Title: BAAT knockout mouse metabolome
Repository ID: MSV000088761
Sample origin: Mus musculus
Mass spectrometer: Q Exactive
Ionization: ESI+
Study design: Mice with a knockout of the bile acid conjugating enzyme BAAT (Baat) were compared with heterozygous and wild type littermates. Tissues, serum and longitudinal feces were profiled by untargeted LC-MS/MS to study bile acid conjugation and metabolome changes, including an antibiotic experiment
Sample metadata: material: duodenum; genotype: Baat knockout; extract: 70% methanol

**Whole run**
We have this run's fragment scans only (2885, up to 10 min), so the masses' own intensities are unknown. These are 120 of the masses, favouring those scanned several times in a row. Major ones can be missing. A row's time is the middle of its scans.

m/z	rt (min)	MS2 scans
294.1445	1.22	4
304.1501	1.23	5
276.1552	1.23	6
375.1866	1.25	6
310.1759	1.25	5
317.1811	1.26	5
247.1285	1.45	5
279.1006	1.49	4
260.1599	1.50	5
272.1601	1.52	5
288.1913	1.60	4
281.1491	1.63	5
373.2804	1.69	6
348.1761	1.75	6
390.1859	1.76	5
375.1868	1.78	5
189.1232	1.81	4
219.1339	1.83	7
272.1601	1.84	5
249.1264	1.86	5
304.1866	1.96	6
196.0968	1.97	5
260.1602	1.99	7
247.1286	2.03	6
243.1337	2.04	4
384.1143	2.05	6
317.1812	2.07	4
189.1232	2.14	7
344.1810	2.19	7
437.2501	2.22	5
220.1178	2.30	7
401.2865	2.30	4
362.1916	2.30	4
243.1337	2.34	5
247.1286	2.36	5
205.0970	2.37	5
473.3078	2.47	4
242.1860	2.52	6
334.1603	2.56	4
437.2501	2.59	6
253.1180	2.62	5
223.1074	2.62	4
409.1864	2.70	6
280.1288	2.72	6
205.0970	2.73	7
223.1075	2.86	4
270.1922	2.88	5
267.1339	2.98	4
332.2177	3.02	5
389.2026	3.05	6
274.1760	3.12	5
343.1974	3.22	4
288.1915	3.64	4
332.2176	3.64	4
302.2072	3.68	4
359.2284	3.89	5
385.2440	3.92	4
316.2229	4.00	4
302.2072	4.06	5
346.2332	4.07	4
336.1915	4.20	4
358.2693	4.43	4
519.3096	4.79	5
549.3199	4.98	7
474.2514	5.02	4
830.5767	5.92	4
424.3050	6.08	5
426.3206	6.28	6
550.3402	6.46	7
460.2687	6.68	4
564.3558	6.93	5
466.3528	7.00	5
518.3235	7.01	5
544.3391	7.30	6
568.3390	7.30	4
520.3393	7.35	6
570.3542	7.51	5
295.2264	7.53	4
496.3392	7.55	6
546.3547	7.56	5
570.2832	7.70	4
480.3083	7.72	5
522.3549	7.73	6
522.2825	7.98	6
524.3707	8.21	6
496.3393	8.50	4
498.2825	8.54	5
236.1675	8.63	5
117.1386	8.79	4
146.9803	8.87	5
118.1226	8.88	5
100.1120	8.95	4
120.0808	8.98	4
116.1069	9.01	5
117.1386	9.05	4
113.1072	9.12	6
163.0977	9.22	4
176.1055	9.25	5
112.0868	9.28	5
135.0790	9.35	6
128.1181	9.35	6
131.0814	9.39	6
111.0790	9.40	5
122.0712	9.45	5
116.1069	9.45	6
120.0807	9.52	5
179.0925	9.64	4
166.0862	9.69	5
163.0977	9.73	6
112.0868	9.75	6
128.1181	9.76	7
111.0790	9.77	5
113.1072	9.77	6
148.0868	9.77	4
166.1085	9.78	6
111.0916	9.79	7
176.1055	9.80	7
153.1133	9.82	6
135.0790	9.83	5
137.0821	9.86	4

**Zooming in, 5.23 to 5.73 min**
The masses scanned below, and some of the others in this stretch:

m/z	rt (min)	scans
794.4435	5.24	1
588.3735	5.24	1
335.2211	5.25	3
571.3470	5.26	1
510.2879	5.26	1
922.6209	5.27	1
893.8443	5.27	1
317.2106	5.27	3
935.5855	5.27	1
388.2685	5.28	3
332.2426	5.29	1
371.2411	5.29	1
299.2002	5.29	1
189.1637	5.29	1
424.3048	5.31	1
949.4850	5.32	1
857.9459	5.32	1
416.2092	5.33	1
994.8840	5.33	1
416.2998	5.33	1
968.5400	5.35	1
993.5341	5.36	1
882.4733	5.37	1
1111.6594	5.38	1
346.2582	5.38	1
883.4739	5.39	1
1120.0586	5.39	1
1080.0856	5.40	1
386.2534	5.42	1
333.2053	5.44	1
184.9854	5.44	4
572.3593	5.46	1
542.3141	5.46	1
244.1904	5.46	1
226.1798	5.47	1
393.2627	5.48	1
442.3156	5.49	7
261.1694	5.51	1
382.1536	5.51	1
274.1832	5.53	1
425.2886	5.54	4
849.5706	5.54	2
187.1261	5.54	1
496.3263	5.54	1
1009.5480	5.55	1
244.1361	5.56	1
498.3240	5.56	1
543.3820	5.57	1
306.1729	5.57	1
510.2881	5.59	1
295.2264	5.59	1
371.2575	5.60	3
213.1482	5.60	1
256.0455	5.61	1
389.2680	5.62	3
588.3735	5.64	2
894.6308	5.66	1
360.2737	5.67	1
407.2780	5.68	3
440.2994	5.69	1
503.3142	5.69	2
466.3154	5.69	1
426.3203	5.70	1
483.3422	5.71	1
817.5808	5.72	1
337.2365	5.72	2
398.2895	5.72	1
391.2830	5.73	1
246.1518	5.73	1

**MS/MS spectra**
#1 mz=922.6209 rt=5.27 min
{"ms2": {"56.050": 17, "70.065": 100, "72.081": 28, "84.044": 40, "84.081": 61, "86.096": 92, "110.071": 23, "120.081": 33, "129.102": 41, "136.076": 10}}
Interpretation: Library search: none. No formula scored well. Fragments with one fitting formula: 136.076 C8H10NO+, 129.102 C6H13N2O+, 120.081 C8H10N+, 110.071 C5H8N3+, 86.096 C5H12N+, 84.081 C5H10N+, 84.044 C4H6NO+, 72.081 C4H10N+, 70.065 C4H8N+, 56.050 C3H6N+. Often a marker: 120.081 (phenylalanine immonium), 110.071 (histidine immonium), 86.096 (leucine or isoleucine immonium); isomers are possible.

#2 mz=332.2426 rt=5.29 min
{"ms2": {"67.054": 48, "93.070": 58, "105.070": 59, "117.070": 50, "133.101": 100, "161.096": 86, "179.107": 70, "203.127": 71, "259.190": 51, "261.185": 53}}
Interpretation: Ion formula C17H34NO5+; adduct and structure open. Estimated probability 0.96.
Annotated peaks: 67.054 C5H7+ | 93.070 C7H9+ | 105.070 C8H9+ | 117.070 C9H9+ | 133.101 C10H13+ | 161.096 C11H13O+ | 179.107 C11H15O2+ | 203.127 C10H19O4+ (C7H15NO lost) | 259.190 C14H27O4+ (C3H7NO lost) | 261.185 C17H25O2+

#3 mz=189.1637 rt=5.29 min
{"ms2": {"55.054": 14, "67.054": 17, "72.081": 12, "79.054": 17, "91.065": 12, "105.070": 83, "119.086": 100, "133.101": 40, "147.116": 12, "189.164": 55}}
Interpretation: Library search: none. No formula scored well. Neutral losses: C3H6 to 147.116, C4H8 to 133.101. Fragments with one fitting formula: 147.116 C11H15+, 133.101 C10H13+, 119.086 C9H11+, 105.070 C8H9+, 79.054 C6H7+, 67.054 C5H7+, 55.054 C4H7+.

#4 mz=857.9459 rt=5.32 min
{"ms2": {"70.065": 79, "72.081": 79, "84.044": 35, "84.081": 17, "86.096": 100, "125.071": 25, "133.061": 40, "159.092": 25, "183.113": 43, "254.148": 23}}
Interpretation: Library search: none. No formula scored well. Fragments with one fitting formula: 159.092 C10H11N2+, 125.071 C6H9N2O+, 86.096 C5H12N+, 84.081 C5H10N+, 84.044 C4H6NO+, 72.081 C4H10N+, 70.065 C4H8N+. Often a marker: 159.092 (tryptophan immonium), 86.096 (leucine or isoleucine immonium), 84.081 (lysine or pipecolate immonium); isomers are possible.

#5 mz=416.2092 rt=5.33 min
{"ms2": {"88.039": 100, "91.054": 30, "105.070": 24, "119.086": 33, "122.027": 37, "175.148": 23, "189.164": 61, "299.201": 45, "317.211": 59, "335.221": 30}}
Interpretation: Ion formula probably C20H34NO6S+. Estimated probability 0.80.
Annotated peaks: 88.039 C3H6NO2+ | 91.054 C7H7+ | 105.070 C8H9+ | 119.086 C9H11+ | 122.027 C3H8NO2S+ | 175.148 C13H19+ | 189.164 C14H21+ | 317.211 C20H29O3+ | 335.221 C20H31O4+ (H3NO2S lost)

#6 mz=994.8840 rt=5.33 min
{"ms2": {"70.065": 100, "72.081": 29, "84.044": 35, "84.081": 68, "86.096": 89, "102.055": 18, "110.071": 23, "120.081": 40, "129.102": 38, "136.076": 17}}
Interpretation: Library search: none. No formula scored well. Fragments with one fitting formula: 136.076 C8H10NO+, 129.102 C6H13N2O+, 120.081 C8H10N+, 110.071 C5H8N3+, 102.055 C4H8NO2+, 86.096 C5H12N+, 84.081 C5H10N+, 84.044 C4H6NO+, 72.081 C4H10N+, 70.065 C4H8N+. Often a marker: 136.076 (tyrosine immonium), 120.081 (phenylalanine immonium), 110.071 (histidine immonium); isomers are possible.

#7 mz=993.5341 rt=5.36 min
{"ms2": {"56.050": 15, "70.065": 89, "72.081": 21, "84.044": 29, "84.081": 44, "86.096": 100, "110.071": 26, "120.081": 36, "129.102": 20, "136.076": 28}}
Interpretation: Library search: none. No formula scored well. Fragments with one fitting formula: 136.076 C8H10NO+, 129.102 C6H13N2O+, 120.081 C8H10N+, 110.071 C5H8N3+, 86.096 C5H12N+, 84.081 C5H10N+, 84.044 C4H6NO+, 72.081 C4H10N+, 70.065 C4H8N+, 56.050 C3H6N+. Often a marker: 136.076 (tyrosine immonium), 120.081 (phenylalanine immonium), 110.071 (histidine immonium); isomers are possible.

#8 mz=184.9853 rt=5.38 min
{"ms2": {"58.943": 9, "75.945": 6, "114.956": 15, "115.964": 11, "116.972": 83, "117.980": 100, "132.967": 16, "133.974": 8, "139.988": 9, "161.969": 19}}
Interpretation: Likely inorganic or metal-containing ion. Estimated probability 0.80.

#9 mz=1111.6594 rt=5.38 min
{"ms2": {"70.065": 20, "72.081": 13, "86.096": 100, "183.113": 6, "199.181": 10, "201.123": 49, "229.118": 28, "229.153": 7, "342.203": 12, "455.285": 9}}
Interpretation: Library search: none. No formula scored well. Fragments with one fitting formula: 86.096 C5H12N+, 72.081 C4H10N+, 70.065 C4H8N+. Often a marker: 86.096 (leucine or isoleucine immonium), 70.065 (proline immonium); isomers are possible.

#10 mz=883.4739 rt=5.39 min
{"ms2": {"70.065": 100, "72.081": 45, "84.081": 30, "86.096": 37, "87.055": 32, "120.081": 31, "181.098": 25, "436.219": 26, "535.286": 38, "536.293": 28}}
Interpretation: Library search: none. No formula scored well. Fragments with one fitting formula: 120.081 C8H10N+, 87.055 C3H7N2O+, 86.096 C5H12N+, 84.081 C5H10N+, 72.081 C4H10N+, 70.065 C4H8N+. Often a marker: 120.081 (phenylalanine immonium), 86.096 (leucine or isoleucine immonium), 84.081 (lysine or pipecolate immonium); isomers are possible.

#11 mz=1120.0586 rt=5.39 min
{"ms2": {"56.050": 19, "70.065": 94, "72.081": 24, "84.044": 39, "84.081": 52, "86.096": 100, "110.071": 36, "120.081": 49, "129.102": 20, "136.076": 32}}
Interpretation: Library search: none. No formula scored well. Fragments with one fitting formula: 136.076 C8H10NO+, 129.102 C6H13N2O+, 120.081 C8H10N+, 110.071 C5H8N3+, 86.096 C5H12N+, 84.081 C5H10N+, 84.044 C4H6NO+, 72.081 C4H10N+, 70.065 C4H8N+, 56.050 C3H6N+. Often a marker: 136.076 (tyrosine immonium), 120.081 (phenylalanine immonium), 110.071 (histidine immonium); isomers are possible.

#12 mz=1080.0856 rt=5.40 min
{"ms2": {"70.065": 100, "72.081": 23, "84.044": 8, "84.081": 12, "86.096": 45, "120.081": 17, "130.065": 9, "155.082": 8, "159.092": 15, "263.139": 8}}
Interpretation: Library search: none. No formula scored well. Fragments with one fitting formula: 159.092 C10H11N2+, 155.082 C7H11N2O2+, 130.065 C9H8N+, 120.081 C8H10N+, 86.096 C5H12N+, 84.081 C5H10N+, 84.044 C4H6NO+, 72.081 C4H10N+, 70.065 C4H8N+. Often a marker: 159.092 (tryptophan immonium), 120.081 (phenylalanine immonium), 86.096 (leucine or isoleucine immonium); isomers are possible.

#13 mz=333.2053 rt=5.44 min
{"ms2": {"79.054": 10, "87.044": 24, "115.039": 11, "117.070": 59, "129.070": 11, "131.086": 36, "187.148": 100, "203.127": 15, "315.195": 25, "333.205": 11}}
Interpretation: Ion formula C20H29O4+; adduct and structure open. Estimated probability 0.99.
Annotated peaks: 79.054 C6H7+ | 87.044 C4H7O2+ | 115.039 C5H7O3+ | 117.070 C9H9+ | 129.070 C10H9+ | 131.086 C10H11+ | 187.148 C14H19+ (C6H10O4 lost) | 203.127 C10H19O4+ (C10H10 lost) | 315.195 C20H27O3+ (H2O lost) | 333.205 C20H29O4+ (precursor)

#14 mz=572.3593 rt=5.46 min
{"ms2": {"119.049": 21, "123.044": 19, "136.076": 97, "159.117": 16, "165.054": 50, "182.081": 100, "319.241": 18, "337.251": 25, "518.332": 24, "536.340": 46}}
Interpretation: Likely formula C33H49NO7 ([M+H]+, ion C33H50NO7+). Estimated probability 0.95. Likely class: Steroids and steroid derivatives.
Annotated peaks: 119.049 C8H7O+ | 123.044 C7H7O2+ | 136.076 C8H10NO+ | 159.117 C12H15+ | 165.054 C9H9O3+ | 182.081 C9H12NO3+ | 319.241 C24H31+ | 337.251 C24H33O+

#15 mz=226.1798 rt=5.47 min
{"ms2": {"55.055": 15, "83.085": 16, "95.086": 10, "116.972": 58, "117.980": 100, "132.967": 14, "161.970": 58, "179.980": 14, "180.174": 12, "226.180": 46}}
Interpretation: Ion formula probably C13H24NO2+. A better scan would help confirm this. Some main peaks are unassigned, so the spectrum may be mixed.

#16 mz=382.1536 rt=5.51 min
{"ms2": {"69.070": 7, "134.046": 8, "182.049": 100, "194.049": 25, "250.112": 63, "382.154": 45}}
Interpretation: Likely CSc1nc(NCC=C(C)C)c2ncn(C3OC(CO)C(O)C3O)c2n1 (C16H23N5O4S, [M+H]+). Estimated probability 0.78. Likely class: Purine nucleosides.
Possible structures for C16H23N5O4S [M+H]+ (probability): CSc1nc(NCC=C(C)C)c2ncn(C3OC(CO)C(O)C3O)c2n1, p=78% | something else, p=22%
Annotated peaks: 69.070 C5H9+ | 134.046 C5H4N5+ | 182.049 C6H8N5S+ | 194.049 C7H8N5S+ (C9H16O4 lost) | 250.112 C11H16N5S+ (C5H8O4 lost) | 382.154 C16H24N5O4S+ (precursor)

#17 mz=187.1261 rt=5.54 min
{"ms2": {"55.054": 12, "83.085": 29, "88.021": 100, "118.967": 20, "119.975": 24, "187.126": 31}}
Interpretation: Likely 3-cyclohexyl-1,1-dimethylthiourea, CN(C)C(=S)NC1CCCCC1 (C9H18N2S, [M+H]+). Estimated probability 0.74. Likely class: Thioureas.
Possible structures for C9H18N2S [M+H]+ (probability): 3-cyclohexyl-1,1-dimethylthiourea, CN(C)C(=S)NC1CCCCC1, p=74% | something else, p=26%
Annotated peaks: 55.054 C4H7+ (C5H12N2S lost) | 83.085 C6H11+ (C3H8N2S lost) | 88.021 C3H6NS+ (C6H13N lost) | 187.126 C9H19N2S+ (precursor)

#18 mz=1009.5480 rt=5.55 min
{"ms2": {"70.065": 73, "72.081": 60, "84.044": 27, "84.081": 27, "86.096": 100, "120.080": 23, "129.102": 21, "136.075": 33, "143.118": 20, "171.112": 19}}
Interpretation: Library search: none. No formula scored well. Fragments with one fitting formula: 171.112 C8H15N2O2+, 143.118 C7H15N2O+, 136.075 C8H10NO+, 129.102 C6H13N2O+, 120.080 C8H10N+, 86.096 C5H12N+, 84.081 C5H10N+, 84.044 C4H6NO+, 72.081 C4H10N+, 70.065 C4H8N+. Often a marker: 136.075 (tyrosine immonium), 120.080 (phenylalanine immonium), 86.096 (leucine or isoleucine immonium); isomers are possible.

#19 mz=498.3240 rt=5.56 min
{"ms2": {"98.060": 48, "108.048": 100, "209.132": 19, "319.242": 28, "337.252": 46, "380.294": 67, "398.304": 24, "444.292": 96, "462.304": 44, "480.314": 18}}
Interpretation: Ion formula C27H48NO5S+; adduct and structure open. Estimated probability 0.99. Likely class: Steroids and steroid derivatives.
Annotated peaks: 98.060 C5H8NO+ | 108.048 C3H10NOS+ | 209.132 C16H17+ | 319.242 C24H31+ | 337.252 C24H33O+ | 380.294 C26H38NO+ | 398.304 C26H40NO2+ | 444.292 C27H42NO2S+ (3 H2O lost) | 462.304 C27H44NO3S+ (2 H2O lost) | 480.314 C27H46NO4S+ (H2O lost)

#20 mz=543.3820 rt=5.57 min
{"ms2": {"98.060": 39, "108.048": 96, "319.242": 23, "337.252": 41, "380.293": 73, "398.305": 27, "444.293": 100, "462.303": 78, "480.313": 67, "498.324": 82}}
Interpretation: Likely formula C29H51NO5S ([M+NH4]+, ion C29H55N2O5S+). Estimated probability 0.71.
Annotated peaks: 98.060 C5H8NO+ | 108.048 C3H10NOS+ | 319.242 C16H35N2O2S+ | 337.252 C16H37N2O3S+ | 380.293 C26H38NO+ | 398.305 C26H40NO2+ | 444.293 C27H42NO2S+ | 462.303 C27H44NO3S+ | 480.313 C27H46NO4S+ | 498.324 C27H48NO5S+ (C2H7N lost)

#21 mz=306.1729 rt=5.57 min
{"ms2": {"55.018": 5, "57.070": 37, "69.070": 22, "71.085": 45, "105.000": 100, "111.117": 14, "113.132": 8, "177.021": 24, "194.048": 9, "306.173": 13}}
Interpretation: Ion formula C14H28NO4S+; adduct and structure open. Estimated probability 1.00.
Annotated peaks: 55.018 C3H3O+ | 57.070 C4H9+ | 69.070 C5H9+ | 71.085 C5H11+ | 105.000 C3H5O2S+ | 111.117 C8H15+ (C6H13NO4S lost) | 113.132 C8H17+ (C6H11NO4S lost) | 177.021 C6H9O4S+ (C8H19N lost) | 194.048 C6H12NO4S+ (C8H16 lost) | 306.173 C14H28NO4S+ (precursor)

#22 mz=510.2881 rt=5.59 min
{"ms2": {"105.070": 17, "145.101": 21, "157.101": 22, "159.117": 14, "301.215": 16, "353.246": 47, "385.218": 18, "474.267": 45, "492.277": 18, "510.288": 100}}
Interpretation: Ion formula C27H44NO6S+; adduct and structure open. Estimated probability 0.96. Likely class: Steroids and steroid derivatives.
Annotated peaks: 105.070 C8H9+ | 145.101 C11H13+ | 157.101 C12H13+ | 159.117 C12H15+ | 301.215 C20H29O2+ | 353.246 C24H33O2+ | 385.218 C24H33O2S+ | 474.267 C27H40NO4S+ (2 H2O lost) | 492.277 C27H42NO5S+ (H2O lost) | 510.288 C27H44NO6S+ (precursor)

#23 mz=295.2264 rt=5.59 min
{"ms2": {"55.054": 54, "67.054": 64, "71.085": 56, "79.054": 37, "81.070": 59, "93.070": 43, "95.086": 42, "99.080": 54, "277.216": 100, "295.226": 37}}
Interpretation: Ion formula C18H31O3+; adduct and structure open. Estimated probability 1.00.
Annotated peaks: 55.054 C4H7+ | 67.054 C5H7+ | 71.085 C5H11+ | 79.054 C6H7+ | 81.070 C6H9+ | 93.070 C7H9+ | 95.086 C7H11+ | 99.080 C6H11O+ (C12H20O2 lost) | 277.216 C18H29O2+ (H2O lost) | 295.226 C18H31O3+ (precursor)

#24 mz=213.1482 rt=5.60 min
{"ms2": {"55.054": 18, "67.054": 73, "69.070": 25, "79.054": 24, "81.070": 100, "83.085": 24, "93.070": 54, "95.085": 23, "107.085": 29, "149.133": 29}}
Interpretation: Ion formula C12H21O3+; adduct and structure open. Estimated probability 1.00.
Annotated peaks: 55.054 C4H7+ (C8H14O3 lost) | 67.054 C5H7+ (C7H14O3 lost) | 69.070 C5H9+ (C7H12O3 lost) | 79.054 C6H7+ (C6H14O3 lost) | 81.070 C6H9+ (C6H12O3 lost) | 83.085 C6H11+ (C6H10O3 lost) | 93.070 C7H9+ (C5H12O3 lost) | 95.085 C7H11+ (C5H10O3 lost) | 107.085 C8H11+ (C4H10O3 lost) | 149.133 C11H17+ (CH2O2 + H2O lost)

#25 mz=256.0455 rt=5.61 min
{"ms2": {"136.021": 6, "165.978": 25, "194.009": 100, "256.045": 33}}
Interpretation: Likely 2-[2-(1,3-benzothiazol-2-ylsulfanyl)ethoxy]ethanol, OCCOCCSc1nc2ccccc2s1 (C11H13NO2S2, [M+H]+). Estimated probability 0.79. Likely class: Benzothiazoles.
Possible structures for C11H13NO2S2 [M+H]+ (probability): 2-[2-(1,3-benzothiazol-2-ylsulfanyl)ethoxy]ethanol, OCCOCCSc1nc2ccccc2s1, p=79% | something else, p=21%
Annotated peaks: 136.021 C7H6NS+ (C4H8O2S lost) | 165.978 C7H4NS2+ (C4H10O2 lost) | 194.009 C9H8NS2+ (C2H6O2 lost) | 256.045 C11H14NO2S2+ (precursor)

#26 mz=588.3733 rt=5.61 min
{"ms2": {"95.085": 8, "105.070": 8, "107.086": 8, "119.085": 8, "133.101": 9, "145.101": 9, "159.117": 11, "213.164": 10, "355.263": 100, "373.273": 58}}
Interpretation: Ion formula C30H54NO10+; adduct and structure open. Some main peaks are unassigned, so the spectrum may be mixed.

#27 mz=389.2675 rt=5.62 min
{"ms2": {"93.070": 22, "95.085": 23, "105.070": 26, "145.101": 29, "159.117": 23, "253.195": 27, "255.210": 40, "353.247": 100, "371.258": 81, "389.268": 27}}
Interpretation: Ion formula C24H37O4+; adduct and structure open. Estimated probability 0.98.
Annotated peaks: 93.070 C7H9+ | 95.085 C7H11+ | 105.070 C8H9+ | 145.101 C11H13+ | 159.117 C12H15+ | 253.195 C19H25+ (C5H12O4 lost) | 255.210 C19H27+ (C5H10O4 lost) | 353.247 C24H33O2+ (2 H2O lost) | 371.258 C24H35O3+ (H2O lost) | 389.268 C24H37O4+ (precursor)

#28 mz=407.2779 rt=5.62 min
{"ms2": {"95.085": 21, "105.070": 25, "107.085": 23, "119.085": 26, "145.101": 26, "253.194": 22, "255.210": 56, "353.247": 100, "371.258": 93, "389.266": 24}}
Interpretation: Ion formula C24H39O5+; adduct and structure open. Estimated probability 1.00.
Annotated peaks: 95.085 C7H11+ | 105.070 C8H9+ | 107.085 C8H11+ | 119.085 C9H11+ | 145.101 C11H13+ | 255.210 C19H27+ (C5H12O5 lost) | 353.247 C24H33O2+ (3 H2O lost) | 371.258 C24H35O3+ (2 H2O lost)

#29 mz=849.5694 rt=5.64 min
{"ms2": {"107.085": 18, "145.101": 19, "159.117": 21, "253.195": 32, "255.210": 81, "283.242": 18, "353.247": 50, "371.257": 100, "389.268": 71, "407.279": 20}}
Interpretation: Ion formula C48H81O12+; adduct and structure open. Estimated probability 0.96. Likely class: Steroids and steroid derivatives.
Annotated peaks: 107.085 C8H11+ | 145.101 C11H13+ | 159.117 C12H15+ | 253.195 C19H25+ | 255.210 C19H27+ | 283.242 C21H31+ | 353.247 C24H33O2+ | 371.257 C24H35O3+ | 389.268 C24H37O4+ | 407.279 C24H39O5+

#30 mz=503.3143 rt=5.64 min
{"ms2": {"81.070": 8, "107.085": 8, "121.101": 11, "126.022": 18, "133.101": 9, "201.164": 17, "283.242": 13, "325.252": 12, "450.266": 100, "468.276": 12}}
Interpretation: Tentatively CC(CC(=O)NCCS(=O)(=O)O)C1CCC2C3C(O)CC4CC(O)CCC4(C)C3CCC12C (C25H43NO6S, [M+NH4]+). Estimated probability 0.61. Likely class: Steroids and steroid derivatives.
Possible structures for C25H43NO6S [M+NH4]+ (probability): CC(CC(=O)NCCS(=O)(=O)O)C1CCC2C3C(O)CC4CC(O)CCC4(C)C3CCC12C, p=61% | CC(CC(=O)NCCS(=O)(=O)O)C1CCC2C1C(C)CC1C2C(O)CC2CC(O)CCC21C, p=8% | something else, p=31%
Annotated peaks: 81.070 C6H9+ | 107.085 C8H11+ | 121.101 C9H13+ | 126.022 C2H8NO3S+ | 133.101 C10H13+ | 201.164 C15H21+ | 325.252 C23H33O+ | 450.266 C25H40NO4S+ (2 H2O + NH3 lost) | 468.276 C25H42NO5S+ (H2O + NH3 lost)

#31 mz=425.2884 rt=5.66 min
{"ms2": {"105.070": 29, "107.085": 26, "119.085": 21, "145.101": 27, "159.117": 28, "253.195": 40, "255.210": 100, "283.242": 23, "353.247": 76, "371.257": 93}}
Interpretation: Ion formula C24H41O6+; adduct and structure open. Estimated probability 0.93. Likely class: Steroids and steroid derivatives.
Annotated peaks: 105.070 C8H9+ | 107.085 C8H11+ | 119.085 C9H11+ | 145.101 C11H13+ | 159.117 C12H15+ | 283.242 C21H31+ | 353.247 C24H33O2+ | 371.257 C24H35O3+ (3 H2O lost)

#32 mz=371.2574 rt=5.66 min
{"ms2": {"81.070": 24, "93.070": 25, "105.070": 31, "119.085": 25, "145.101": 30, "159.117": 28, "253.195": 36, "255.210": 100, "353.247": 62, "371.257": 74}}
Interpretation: Ion formula C24H35O3+; adduct and structure open. Estimated probability 1.00. Likely class: Steroids and steroid derivatives. Possibly formed in the source.
Annotated peaks: 81.070 C6H9+ | 93.070 C7H9+ | 105.070 C8H9+ | 119.085 C9H11+ | 145.101 C11H13+ | 159.117 C12H15+ | 253.195 C19H25+ (C5H10O3 lost) | 255.210 C19H27+ (C5H8O3 lost) | 353.247 C24H33O2+ (H2O lost) | 371.257 C24H35O3+ (precursor)

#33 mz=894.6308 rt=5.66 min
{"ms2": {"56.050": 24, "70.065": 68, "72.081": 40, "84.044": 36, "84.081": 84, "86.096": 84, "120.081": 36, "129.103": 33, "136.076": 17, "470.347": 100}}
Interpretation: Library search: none. No formula scored well. Fragments with one fitting formula: 136.076 C8H10NO+, 129.103 C6H13N2O+, 120.081 C8H10N+, 86.096 C5H12N+, 84.081 C5H10N+, 84.044 C4H6NO+, 72.081 C4H10N+, 70.065 C4H8N+, 56.050 C3H6N+. Often a marker: 136.076 (tyrosine immonium), 120.081 (phenylalanine immonium), 86.096 (leucine or isoleucine immonium); isomers are possible.

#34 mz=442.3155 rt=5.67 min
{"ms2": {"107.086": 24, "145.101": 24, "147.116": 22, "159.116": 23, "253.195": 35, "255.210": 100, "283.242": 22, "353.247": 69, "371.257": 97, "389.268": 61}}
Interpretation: Likely formula C24H40O6 ([M+NH4]+, ion C24H44NO6+). Estimated probability 0.96. Likely class: Steroids and steroid derivatives.
Possible structures for C24H40O6 [M+NH4]+ (probability): 1b,3a,7b-Trihydroxy-5b-cholanoic acid, CC12CCC3C(C(O)CC4CC(O)CC(O)C43C)C1CCC2C(O)CCCC(=O)O, p=5% | CC(CC(O)C(=O)O)C1CC(O)C2C3C(O)CC4CC(O)CCC4(C)C3CCC12C, p=4% | CC(C(O)CC(=O)O)C1CCC2C3C(O)CC4CC(O)CCC4(C)C3CC(O)C12C, p=3% | something else, p=88%
Annotated peaks: 107.086 C8H11+ | 145.101 C11H13+ | 147.116 C11H15+ | 159.116 C12H15+ | 283.242 C21H31+ | 353.247 C24H33O2+ | 371.257 C24H35O3+ | 389.268 C24H37O4+ (2 H2O + NH3 lost)

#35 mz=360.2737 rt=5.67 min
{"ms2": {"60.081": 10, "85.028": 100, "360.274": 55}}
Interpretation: [M+H]+ of CAR 12:0;O, C19H37NO5 (rule-based lipid annotation). Only the carbons, unsaturation and extra oxygens of the chain are known.
Annotated peaks: 60.081 C3H10N+ | 85.028 C4H5O2+ | 360.274 C19H38NO5+ (precursor)

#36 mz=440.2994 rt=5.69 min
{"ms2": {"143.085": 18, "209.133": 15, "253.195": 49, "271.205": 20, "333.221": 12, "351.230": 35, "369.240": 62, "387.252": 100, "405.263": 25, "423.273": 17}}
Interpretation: Likely formula C24H38O6 ([M+NH4]+, ion C24H42NO6+). Estimated probability 0.94.
Possible structures for C24H38O6 [M+NH4]+ (probability): CC(C=CC(=O)O)C1CCC2C3C(O)C(O)C4CC(O)CCC4(C)C3CC(O)C12C, p=11% | CC(CCC(=O)O)C1CCC2C3C(O)CC4CC(=O)C(O)CC4(C)C3CC(O)C12C, p=5% | CC(C(=O)CC(=O)O)C1CCC2C3C(O)CC4CC(O)CCC4(C)C3CC(O)C12C (in silico), p=4% | CC(CCC(=O)O)C1CCC2C3C(O)CC4CC(O)CCC4(C)C3(O)CC(=O)C12C, p=4% | something else, p=76%
Annotated peaks: 143.085 C11H11+ | 209.133 C16H17+ | 387.252 C24H35O4+ (2 H2O + NH3 lost) | 405.263 C24H37O5+ (H2O + NH3 lost) | 423.273 C24H39O6+ (NH3 lost)

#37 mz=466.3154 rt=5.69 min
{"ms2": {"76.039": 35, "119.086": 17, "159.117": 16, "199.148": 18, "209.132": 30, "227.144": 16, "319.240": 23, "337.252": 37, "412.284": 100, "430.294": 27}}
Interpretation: Level 2: glycocholic acid | C26H43NO6 | [M+H]+ | CC(CCC(=O)NCC(=O)O)C1CCC2C3C(O)CC4CC(O)CCC4(C)C3CC(O)C12C.
Annotated peaks: 76.039 C2H6NO2+ | 119.086 C9H11+ | 159.117 C12H15+ | 199.148 C15H19+ | 209.132 C16H17+ | 227.144 C16H19O+ | 337.252 C24H33O+ | 412.284 C26H38NO3+ (3 H2O lost) | 430.294 C26H40NO4+ (2 H2O lost)

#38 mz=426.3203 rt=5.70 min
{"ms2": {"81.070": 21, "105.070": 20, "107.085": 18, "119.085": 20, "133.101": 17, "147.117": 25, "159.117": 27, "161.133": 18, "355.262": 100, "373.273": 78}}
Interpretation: Likely Muricholic acid, CC(CCC(=O)O)C1CCC2C3C(O)C(O)C4CC(O)CCC4(C)C3CCC12C (C24H40O5, [M+NH4]+). Estimated probability 0.71.
Possible structures for C24H40O5 [M+NH4]+ (probability): Muricholic acid, CC(CCC(=O)O)C1CCC2C3C(O)C(O)C4CC(O)CCC4(C)C3CCC12C, p=71% | CC(CCC(=O)O)C1CCC2C3C(O)CC4CC(O)CCC4(C)C3C(O)CC12C, p=5% | something else, p=24%
Annotated peaks: 81.070 C6H9+ | 105.070 C8H9+ | 107.085 C8H11+ | 119.085 C9H11+ | 133.101 C10H13+ | 147.117 C11H15+ | 159.117 C12H15+ | 161.133 C12H17+ | 355.262 C24H35O2+ | 373.273 C24H37O3+ (2 H2O + NH3 lost)

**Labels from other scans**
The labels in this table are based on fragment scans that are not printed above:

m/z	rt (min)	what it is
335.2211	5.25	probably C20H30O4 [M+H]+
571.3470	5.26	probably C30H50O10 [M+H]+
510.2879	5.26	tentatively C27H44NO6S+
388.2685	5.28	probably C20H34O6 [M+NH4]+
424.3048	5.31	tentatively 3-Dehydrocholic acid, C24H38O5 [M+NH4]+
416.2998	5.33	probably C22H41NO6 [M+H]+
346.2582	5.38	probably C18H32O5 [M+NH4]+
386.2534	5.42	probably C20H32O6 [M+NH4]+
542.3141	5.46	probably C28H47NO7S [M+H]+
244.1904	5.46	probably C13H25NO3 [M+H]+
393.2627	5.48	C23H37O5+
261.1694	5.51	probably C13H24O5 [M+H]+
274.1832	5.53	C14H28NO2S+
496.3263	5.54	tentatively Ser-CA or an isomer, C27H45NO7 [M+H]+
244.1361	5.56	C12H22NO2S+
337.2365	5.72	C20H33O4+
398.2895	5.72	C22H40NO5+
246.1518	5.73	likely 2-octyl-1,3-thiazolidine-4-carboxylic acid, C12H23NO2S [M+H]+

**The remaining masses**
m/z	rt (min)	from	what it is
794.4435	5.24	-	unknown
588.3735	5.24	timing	probably [M+NH4]+ of the molecule that gives 571.3470 (C30H50O10)
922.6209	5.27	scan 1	unknown
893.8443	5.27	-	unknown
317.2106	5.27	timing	probably [M+H-H2O]+ of the molecule that gives 335.2211 (C20H30O4)
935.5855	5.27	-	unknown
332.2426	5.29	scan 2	C17H34NO5+
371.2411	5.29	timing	probably [M+H]+ of the molecule that gives 388.2685 (C20H34O6)
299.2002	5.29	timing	probably [M+H-2H2O]+ of the molecule that gives 335.2211 (C20H30O4)
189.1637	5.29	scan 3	unknown
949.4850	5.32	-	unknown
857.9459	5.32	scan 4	unknown
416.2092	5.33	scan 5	tentatively C20H34NO6S+
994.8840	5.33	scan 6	unknown
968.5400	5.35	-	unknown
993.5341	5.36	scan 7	unknown
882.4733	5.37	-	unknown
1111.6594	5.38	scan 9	unknown
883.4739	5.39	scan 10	unknown
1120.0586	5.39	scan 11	unknown
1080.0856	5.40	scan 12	unknown
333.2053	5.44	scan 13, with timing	probably [M+H-2H2O]+ of the molecule that gives 386.2534 (C20H32O6)
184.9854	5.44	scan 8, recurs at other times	probably an inorganic or metal-containing ion (perhaps background, or a peak's tail)
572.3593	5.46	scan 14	probably C33H49NO7 [M+H]+
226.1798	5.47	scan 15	tentatively C13H24NO2+ (the spectrum may be mixed)
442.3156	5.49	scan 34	probably C24H40O6 [M+NH4]+
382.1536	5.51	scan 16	likely CSc1nc(NCC=C(C)C)c2ncn(C3OC(CO)C(O)C3O)c2n1, C16H23N5O4S [M+H]+
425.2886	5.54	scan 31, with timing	probably [M+H]+ of the molecule that gives 442.3156 (C24H40O6)
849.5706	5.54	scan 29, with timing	probably [2M+H]+ of the molecule that gives 442.3156 (C24H40O6)
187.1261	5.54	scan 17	likely 3-cyclohexyl-1,1-dimethylthiourea, C9H18N2S [M+H]+
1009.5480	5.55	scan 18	unknown
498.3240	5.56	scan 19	C27H48NO5S+
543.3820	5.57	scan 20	probably C29H51NO5S [M+NH4]+
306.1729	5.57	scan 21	C14H28NO4S+
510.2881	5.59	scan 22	C27H44NO6S+
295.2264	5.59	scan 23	C18H31O3+
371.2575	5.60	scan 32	C24H35O3+
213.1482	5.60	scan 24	C12H21O3+
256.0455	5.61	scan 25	likely 2-[2-(1,3-benzothiazol-2-ylsulfanyl)ethoxy]ethanol, C11H13NO2S2 [M+H]+, usually a lab contaminant
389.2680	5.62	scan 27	C24H37O4+
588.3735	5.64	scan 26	probably C30H54NO10+ (the spectrum may be mixed)
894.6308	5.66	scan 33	unknown
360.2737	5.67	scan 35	CAR 12:0;O, C19H37NO5 [M+H]+
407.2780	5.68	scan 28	C24H39O5+
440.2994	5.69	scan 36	probably C24H38O6 [M+NH4]+
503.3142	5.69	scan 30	tentatively CC(CC(=O)NCCS(=O)(=O)O)C1CCC2C3C(O)CC4CC(O)CCC4(C)C3CCC12C, C25H43NO6S [M+NH4]+
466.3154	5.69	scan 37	putatively glycocholic acid, C26H43NO6 [M+H]+
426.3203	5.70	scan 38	likely Muricholic acid, C24H40O5 [M+NH4]+
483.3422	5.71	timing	probably [M+NH4]+ of the molecule that gives 466.3154 (putatively glycocholic acid)
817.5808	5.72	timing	probably [2M+H]+ of the molecule that gives 426.3203 (likely Muricholic acid)
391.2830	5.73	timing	probably [M+H-H2O]+ of the molecule that gives 426.3203 (likely Muricholic acid)

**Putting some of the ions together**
- At 5.25 min, 3 masses probably come from one molecule, C20H30O4: 335.2211 [M+H]+, 317.2106 [M+H-H2O]+ and 299.2002 [M+H-2H2O]+.
- At 5.26 min, 2 masses probably come from one molecule, C30H50O10: 571.3470 [M+H]+ and 588.3735 [M+NH4]+.
- At 5.28 min, 2 masses probably come from one molecule, C20H34O6: 388.2685 [M+NH4]+ and 371.2411 [M+H]+.
- At 5.42 min, 2 masses probably come from one molecule, C20H32O6: 386.2534 [M+NH4]+ and 333.2053 [M+H-2H2O]+.
- At 5.49 min, 3 masses probably come from one molecule, C24H40O6: 442.3156 [M+NH4]+, 425.2886 [M+H]+ and 849.5706 [2M+H]+.
- At 5.69 min, 2 masses probably come from one molecule, putatively glycocholic acid (C26H43NO6): 466.3154 [M+H]+ and 483.3422 [M+NH4]+.
- At 5.70 min, 3 masses probably come from one molecule, likely Muricholic acid (C24H40O5): 426.3203 [M+NH4]+, 391.2830 [M+H-H2O]+ and 817.5808 [2M+H]+.